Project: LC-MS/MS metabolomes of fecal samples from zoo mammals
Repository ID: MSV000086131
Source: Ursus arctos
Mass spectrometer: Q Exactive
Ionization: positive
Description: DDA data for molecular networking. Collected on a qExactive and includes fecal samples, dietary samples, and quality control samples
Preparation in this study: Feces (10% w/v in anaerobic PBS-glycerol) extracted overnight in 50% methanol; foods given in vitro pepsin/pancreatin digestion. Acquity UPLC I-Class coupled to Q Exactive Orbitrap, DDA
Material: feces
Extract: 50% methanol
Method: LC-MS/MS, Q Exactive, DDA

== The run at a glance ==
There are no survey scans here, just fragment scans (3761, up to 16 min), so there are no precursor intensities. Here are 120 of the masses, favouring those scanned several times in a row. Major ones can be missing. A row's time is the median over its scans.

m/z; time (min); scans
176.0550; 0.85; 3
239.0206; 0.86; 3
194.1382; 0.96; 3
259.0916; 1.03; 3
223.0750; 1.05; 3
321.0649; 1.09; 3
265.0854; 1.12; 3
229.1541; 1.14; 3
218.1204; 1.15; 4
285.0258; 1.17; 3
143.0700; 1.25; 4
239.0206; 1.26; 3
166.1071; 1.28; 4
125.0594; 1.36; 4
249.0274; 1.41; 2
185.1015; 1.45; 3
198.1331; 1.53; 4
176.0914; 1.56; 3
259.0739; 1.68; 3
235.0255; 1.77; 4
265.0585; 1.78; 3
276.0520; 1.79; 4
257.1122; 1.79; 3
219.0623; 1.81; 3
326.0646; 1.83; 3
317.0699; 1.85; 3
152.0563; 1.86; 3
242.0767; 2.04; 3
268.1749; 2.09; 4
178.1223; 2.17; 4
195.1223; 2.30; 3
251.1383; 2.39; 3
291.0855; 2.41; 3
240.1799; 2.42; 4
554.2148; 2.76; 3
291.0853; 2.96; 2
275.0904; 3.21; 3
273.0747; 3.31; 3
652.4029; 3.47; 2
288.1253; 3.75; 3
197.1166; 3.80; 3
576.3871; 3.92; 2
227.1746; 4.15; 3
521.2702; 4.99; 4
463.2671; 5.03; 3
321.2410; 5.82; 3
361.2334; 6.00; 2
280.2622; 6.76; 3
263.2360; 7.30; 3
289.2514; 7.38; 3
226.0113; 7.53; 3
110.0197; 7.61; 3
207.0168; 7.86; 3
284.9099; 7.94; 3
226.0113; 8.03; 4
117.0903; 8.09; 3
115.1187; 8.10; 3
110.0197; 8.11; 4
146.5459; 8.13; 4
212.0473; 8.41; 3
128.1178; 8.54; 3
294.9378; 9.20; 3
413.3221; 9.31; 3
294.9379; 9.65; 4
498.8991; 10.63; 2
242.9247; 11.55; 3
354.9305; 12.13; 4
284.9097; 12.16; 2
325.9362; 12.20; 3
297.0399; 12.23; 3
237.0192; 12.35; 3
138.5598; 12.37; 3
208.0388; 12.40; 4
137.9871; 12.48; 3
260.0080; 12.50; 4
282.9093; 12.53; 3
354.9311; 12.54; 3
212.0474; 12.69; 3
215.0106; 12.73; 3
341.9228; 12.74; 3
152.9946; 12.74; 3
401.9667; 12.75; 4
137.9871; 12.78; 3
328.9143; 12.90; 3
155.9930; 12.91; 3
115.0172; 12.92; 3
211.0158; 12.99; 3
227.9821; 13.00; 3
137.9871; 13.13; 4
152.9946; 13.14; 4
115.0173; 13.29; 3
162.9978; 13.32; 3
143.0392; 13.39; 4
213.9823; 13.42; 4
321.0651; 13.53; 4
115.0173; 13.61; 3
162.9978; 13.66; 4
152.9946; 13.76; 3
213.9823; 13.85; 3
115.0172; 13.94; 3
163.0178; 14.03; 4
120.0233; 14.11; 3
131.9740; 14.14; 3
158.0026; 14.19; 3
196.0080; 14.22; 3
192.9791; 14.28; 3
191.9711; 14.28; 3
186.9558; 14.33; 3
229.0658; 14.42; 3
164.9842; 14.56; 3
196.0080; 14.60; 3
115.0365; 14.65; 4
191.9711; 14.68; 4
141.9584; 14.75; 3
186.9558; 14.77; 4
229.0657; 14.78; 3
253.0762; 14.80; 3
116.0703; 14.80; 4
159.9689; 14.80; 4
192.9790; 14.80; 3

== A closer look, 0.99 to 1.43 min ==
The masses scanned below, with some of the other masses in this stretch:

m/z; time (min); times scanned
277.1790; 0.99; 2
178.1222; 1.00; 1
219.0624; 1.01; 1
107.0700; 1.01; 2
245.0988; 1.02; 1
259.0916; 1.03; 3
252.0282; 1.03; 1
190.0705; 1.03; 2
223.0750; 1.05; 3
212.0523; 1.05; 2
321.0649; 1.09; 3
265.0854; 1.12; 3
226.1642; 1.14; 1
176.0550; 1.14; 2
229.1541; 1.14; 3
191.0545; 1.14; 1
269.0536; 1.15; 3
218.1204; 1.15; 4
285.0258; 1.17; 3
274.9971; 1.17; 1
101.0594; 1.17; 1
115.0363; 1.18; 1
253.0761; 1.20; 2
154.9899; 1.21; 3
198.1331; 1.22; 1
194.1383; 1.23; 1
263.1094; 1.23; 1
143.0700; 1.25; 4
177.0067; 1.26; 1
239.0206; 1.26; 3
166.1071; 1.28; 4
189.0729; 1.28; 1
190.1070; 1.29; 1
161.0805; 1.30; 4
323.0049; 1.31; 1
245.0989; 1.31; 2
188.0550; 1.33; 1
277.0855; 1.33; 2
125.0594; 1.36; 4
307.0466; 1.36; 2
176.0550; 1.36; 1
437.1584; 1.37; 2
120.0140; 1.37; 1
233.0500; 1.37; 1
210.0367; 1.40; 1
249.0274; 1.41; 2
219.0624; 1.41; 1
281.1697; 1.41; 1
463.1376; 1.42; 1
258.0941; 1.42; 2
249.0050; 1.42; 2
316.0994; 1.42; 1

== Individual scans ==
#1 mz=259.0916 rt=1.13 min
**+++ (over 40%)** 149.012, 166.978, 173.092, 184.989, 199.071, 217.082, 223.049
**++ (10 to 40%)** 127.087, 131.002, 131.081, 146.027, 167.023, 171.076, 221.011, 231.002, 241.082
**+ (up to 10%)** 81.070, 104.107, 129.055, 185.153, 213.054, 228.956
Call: Likely formula C10H14N2O6 ([M+H]+, ion C10H15N2O6+).

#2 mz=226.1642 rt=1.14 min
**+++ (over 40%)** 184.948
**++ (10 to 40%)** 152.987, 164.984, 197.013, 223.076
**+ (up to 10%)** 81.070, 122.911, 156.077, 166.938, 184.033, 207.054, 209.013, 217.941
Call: By mass alone: 81.070 C6H9+.

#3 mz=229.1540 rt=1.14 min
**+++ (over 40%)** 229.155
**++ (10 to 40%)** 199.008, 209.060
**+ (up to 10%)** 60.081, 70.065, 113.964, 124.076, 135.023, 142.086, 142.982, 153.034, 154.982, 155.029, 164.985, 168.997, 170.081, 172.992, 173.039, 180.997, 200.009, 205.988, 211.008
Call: Composition C11H21N2O3+; not identified further. A better scan would help confirm this.

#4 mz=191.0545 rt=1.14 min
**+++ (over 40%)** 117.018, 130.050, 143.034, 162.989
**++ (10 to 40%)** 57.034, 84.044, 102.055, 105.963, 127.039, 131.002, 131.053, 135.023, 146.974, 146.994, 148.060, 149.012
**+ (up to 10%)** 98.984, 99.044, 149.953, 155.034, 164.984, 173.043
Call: Composition C7H11O6+; not identified further. Some main peaks are unassigned, so the spectrum may be mixed.

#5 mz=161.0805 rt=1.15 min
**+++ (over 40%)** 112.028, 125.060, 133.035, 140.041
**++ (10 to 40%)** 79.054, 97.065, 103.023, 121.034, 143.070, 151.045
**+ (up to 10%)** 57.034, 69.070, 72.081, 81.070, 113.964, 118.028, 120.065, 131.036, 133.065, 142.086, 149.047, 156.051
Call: Likely formula C7H12O4 ([M+H]+, ion C7H13O4+). Some main peaks are unassigned, so the spectrum may be mixed.

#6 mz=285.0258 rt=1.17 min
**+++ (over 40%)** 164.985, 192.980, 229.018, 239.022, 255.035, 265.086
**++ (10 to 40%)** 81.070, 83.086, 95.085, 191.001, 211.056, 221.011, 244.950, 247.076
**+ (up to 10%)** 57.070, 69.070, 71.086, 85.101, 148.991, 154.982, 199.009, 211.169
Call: Losses from the precursor: CH2O2 to 239.022, CH2O2 + H2O to 221.011. By mass alone: 83.086 C6H11+, 81.070 C6H9+, 71.086 C5H11+, 69.070 C5H9+, 57.070 C4H9+.

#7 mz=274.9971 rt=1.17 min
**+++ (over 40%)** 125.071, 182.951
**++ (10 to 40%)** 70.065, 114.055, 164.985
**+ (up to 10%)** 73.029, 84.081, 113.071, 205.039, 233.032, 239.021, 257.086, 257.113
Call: By mass alone: 70.065 C4H8N+. Often a marker: 70.065 (proline immonium); isomers are possible.

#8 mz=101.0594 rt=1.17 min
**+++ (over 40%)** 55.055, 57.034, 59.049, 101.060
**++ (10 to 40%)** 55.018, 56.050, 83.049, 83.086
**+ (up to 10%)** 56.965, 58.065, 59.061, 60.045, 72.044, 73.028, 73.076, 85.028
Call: Likely formula C5H8O2 ([M+H]+, ion C5H9O2+). (p = 0.84).
Structure candidates, most likely first:
  3-Hydroxy-2-methyl-[S-(R,R)]-butanoic acid, CC(O)C(C)C(=O)O as [M+H-H2O]+, p=0.07
  5-valerolactone, O=C1CCCCO1 as [M+H]+, p=0.05
  CCC(=O)C(C)=O as [M+H]+, p=0.04
  Coffee furanone, CC1OCCC1=O as [M+H]+, p=0.03
  something else, p=0.81
Annotated peaks:
  101.060 C5H9O2+ (precursor)
  85.028 C4H5O2+
  83.049 C5H7O+
  73.028 C3H5O2+
  59.049 C3H7O+
  57.034 C3H5O+
  55.055 C4H7+
  55.018 C3H3O+

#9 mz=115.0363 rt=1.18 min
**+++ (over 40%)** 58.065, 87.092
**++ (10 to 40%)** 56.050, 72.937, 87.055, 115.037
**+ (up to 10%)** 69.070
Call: No confident match or formula.

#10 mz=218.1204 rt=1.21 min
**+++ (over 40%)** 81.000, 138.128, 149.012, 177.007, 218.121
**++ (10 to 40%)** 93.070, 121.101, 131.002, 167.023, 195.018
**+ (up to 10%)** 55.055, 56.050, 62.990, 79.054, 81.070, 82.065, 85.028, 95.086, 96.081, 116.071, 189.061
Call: Ion formula probably C10H20NO2S+. (p = 0.58).
Structure candidates for C10H19NO2S [M+H]+, most likely first:
  9-methylsulfonylnonanenitrile, CS(=O)(=O)CCCCCCCCC#N, p=0.44
  something else, p=0.56
Annotated peaks:
  218.121 C10H20NO2S+ (precursor)
  138.128 C9H16N+
  121.101 C9H13+
  116.071 C5H10NO2+
  96.081 C6H10N+
  95.086 C7H11+
  93.070 C7H9+
  85.028 C4H5O2+
  82.065 C5H8N+
  81.070 C6H9+
  81.000 CH5O2S+
  79.054 C6H7+

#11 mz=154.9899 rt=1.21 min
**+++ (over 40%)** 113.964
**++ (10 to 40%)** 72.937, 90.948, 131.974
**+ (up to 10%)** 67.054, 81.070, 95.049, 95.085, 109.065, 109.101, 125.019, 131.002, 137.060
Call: Reads as inorganic or metal-containing ion. (p = 0.80)

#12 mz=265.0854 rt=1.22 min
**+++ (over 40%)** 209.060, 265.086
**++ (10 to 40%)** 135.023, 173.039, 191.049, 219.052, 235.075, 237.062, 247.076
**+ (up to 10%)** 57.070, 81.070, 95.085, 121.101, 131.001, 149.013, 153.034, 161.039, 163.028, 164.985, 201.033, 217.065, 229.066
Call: Reads as calcium adduct ion (CaC12H16N3Na+). A better scan would help confirm this. (p = 0.73)

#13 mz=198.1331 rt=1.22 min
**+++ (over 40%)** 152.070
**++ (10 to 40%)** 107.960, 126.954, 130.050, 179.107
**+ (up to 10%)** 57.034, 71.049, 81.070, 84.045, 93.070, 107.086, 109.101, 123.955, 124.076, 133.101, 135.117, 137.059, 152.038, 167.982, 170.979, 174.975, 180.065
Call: Ion formula probably C7H20NO5+. Another ion of the same compound would help confirm this. Some main peaks are unassigned, so the spectrum may be mixed.

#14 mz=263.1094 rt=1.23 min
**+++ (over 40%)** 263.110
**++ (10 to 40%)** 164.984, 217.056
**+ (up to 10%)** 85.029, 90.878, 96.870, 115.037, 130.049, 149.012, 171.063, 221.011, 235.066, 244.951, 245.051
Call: Composition C9H20NaO7+; not identified further. A better scan would help confirm this.

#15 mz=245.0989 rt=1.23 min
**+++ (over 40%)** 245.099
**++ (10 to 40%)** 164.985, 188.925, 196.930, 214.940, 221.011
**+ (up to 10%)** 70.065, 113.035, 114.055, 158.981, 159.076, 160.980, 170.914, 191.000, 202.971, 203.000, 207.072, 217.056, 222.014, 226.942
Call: Ion formula probably C9H18NaO6+. Another ion of the same compound would help confirm this.

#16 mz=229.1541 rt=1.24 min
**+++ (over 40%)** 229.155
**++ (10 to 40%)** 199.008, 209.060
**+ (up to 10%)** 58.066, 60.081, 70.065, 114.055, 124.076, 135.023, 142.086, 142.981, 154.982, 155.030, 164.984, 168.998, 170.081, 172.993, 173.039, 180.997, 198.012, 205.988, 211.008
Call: Composition C11H21N2O3+; not identified further. A better scan would help confirm this.

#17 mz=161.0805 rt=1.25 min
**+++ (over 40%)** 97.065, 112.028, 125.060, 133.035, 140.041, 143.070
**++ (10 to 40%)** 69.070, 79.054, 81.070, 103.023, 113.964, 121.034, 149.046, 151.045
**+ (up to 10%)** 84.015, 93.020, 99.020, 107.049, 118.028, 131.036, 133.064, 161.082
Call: Likely formula C7H12O4 ([M+H]+, ion C7H13O4+).

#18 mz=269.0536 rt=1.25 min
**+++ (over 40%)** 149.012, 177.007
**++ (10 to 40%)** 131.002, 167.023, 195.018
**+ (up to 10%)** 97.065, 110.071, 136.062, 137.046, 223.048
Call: Reads as metal adduct ion. (p = 0.77)

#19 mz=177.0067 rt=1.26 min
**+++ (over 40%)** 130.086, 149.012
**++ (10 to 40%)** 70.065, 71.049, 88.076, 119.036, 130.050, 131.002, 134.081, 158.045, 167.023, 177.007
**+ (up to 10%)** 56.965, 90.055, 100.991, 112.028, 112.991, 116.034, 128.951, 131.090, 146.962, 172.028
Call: Reads as metal adduct ion. (p = 0.84)

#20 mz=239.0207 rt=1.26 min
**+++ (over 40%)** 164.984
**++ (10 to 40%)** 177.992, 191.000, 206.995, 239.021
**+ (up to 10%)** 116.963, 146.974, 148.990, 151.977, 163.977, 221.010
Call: Reads as iron adduct ion (FeC6H15O6+). (p = 0.93)

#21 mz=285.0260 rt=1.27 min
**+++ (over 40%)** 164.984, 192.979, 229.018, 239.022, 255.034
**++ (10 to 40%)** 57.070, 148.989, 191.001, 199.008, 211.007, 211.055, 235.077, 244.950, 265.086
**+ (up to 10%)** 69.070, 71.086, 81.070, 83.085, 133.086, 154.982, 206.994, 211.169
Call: Losses from the precursor: CH2O2 to 239.022. By mass alone: 83.085 C6H11+, 81.070 C6H9+, 71.086 C5H11+, 69.070 C5H9+, 57.070 C4H9+.

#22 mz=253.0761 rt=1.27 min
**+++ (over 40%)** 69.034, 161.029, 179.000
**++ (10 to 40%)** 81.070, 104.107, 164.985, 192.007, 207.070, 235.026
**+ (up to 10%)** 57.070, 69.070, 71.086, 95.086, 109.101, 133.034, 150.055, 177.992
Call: Losses from the precursor: CH2O2 to 207.070. By mass alone: 95.086 C7H11+, 69.034 C4H5O+, 57.070 C4H9+.

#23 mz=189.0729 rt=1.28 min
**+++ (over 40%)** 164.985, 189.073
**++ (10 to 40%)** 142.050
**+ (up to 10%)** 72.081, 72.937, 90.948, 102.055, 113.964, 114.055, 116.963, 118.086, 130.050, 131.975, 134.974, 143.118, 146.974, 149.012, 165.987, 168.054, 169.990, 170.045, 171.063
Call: Composition C6H14NaO5+; not identified further. Another ion of the same compound would help confirm this.

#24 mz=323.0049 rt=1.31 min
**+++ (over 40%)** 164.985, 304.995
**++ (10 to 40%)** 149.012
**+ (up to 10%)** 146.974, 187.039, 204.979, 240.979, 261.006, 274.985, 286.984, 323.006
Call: Reads as iron adduct ion (FeC9H15O9+). (p = 0.75)

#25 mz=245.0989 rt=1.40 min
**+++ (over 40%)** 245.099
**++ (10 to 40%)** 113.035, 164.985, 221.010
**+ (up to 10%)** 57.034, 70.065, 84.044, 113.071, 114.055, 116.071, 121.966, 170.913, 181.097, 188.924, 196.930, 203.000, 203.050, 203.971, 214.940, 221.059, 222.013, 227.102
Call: By mass alone: 113.071 C5H9N2O+, 84.044 C4H6NO+, 57.034 C3H5O+.

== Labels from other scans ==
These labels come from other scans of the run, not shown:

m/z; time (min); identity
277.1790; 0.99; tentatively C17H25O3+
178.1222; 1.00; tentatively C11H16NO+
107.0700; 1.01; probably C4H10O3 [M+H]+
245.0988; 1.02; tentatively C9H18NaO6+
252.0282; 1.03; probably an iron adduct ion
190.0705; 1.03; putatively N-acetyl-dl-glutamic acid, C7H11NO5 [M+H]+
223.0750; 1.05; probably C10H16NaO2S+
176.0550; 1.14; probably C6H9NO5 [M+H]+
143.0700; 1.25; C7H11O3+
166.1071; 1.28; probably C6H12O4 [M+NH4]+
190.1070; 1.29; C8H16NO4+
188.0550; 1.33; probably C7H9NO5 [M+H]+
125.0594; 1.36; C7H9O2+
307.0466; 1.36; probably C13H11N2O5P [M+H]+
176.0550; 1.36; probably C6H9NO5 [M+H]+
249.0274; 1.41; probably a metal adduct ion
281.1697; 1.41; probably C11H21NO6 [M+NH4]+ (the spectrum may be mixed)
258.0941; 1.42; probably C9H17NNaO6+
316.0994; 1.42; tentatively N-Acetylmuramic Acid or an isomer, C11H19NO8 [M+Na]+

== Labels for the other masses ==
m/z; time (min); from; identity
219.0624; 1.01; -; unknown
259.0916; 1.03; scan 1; probably C10H14N2O6 [M+H]+
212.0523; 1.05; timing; probably [M+Na]+ of the molecule that gives 190.0705 (putatively N-acetyl-dl-glutamic acid)
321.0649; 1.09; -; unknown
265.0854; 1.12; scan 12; probably a calcium adduct ion
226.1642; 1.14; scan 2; unknown
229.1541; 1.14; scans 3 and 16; probably C11H21N2O3+
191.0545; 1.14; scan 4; probably C7H11O6+ (the spectrum may be mixed)
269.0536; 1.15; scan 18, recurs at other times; probably a metal adduct ion (perhaps background, or a peak's tail)
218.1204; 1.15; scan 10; tentatively C10H20NO2S+
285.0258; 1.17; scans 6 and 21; unknown
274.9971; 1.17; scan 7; unknown
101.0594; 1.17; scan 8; probably C5H8O2 [M+H]+
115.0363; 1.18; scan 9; unknown
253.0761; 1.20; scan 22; unknown
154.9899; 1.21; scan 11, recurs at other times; probably an inorganic or metal-containing ion (perhaps background, or a peak's tail)
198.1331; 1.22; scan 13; tentatively C7H20NO5+ (the spectrum may be mixed)
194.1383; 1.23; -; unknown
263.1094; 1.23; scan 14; probably C9H20NaO7+
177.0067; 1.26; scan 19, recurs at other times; probably a metal adduct ion (perhaps background, or a peak's tail)
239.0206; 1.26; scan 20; probably an iron adduct ion
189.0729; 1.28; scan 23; probably C6H14NaO5+
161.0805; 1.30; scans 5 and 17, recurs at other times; probably C7H12O4 [M+H]+ (the spectrum may be mixed) (perhaps background, or a peak's tail)
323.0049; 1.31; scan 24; probably an iron adduct ion
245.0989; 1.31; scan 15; tentatively C9H18NaO6+
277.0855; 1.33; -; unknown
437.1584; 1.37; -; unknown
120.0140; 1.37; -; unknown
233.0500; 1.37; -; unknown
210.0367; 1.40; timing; probably [M+Na]+ of the molecule that gives 188.0550 (C7H9NO5)
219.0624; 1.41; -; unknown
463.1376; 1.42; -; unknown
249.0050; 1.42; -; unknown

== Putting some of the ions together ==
- At 1.03 min, 2 masses probably come from one molecule, putatively N-acetyl-dl-glutamic acid (C7H11NO5): 190.0705 [M+H]+ and 212.0523 [M+Na]+.
- At 1.33 min, 2 masses probably come from one molecule, C7H9NO5: 188.0550 [M+H]+ and 210.0367 [M+Na]+.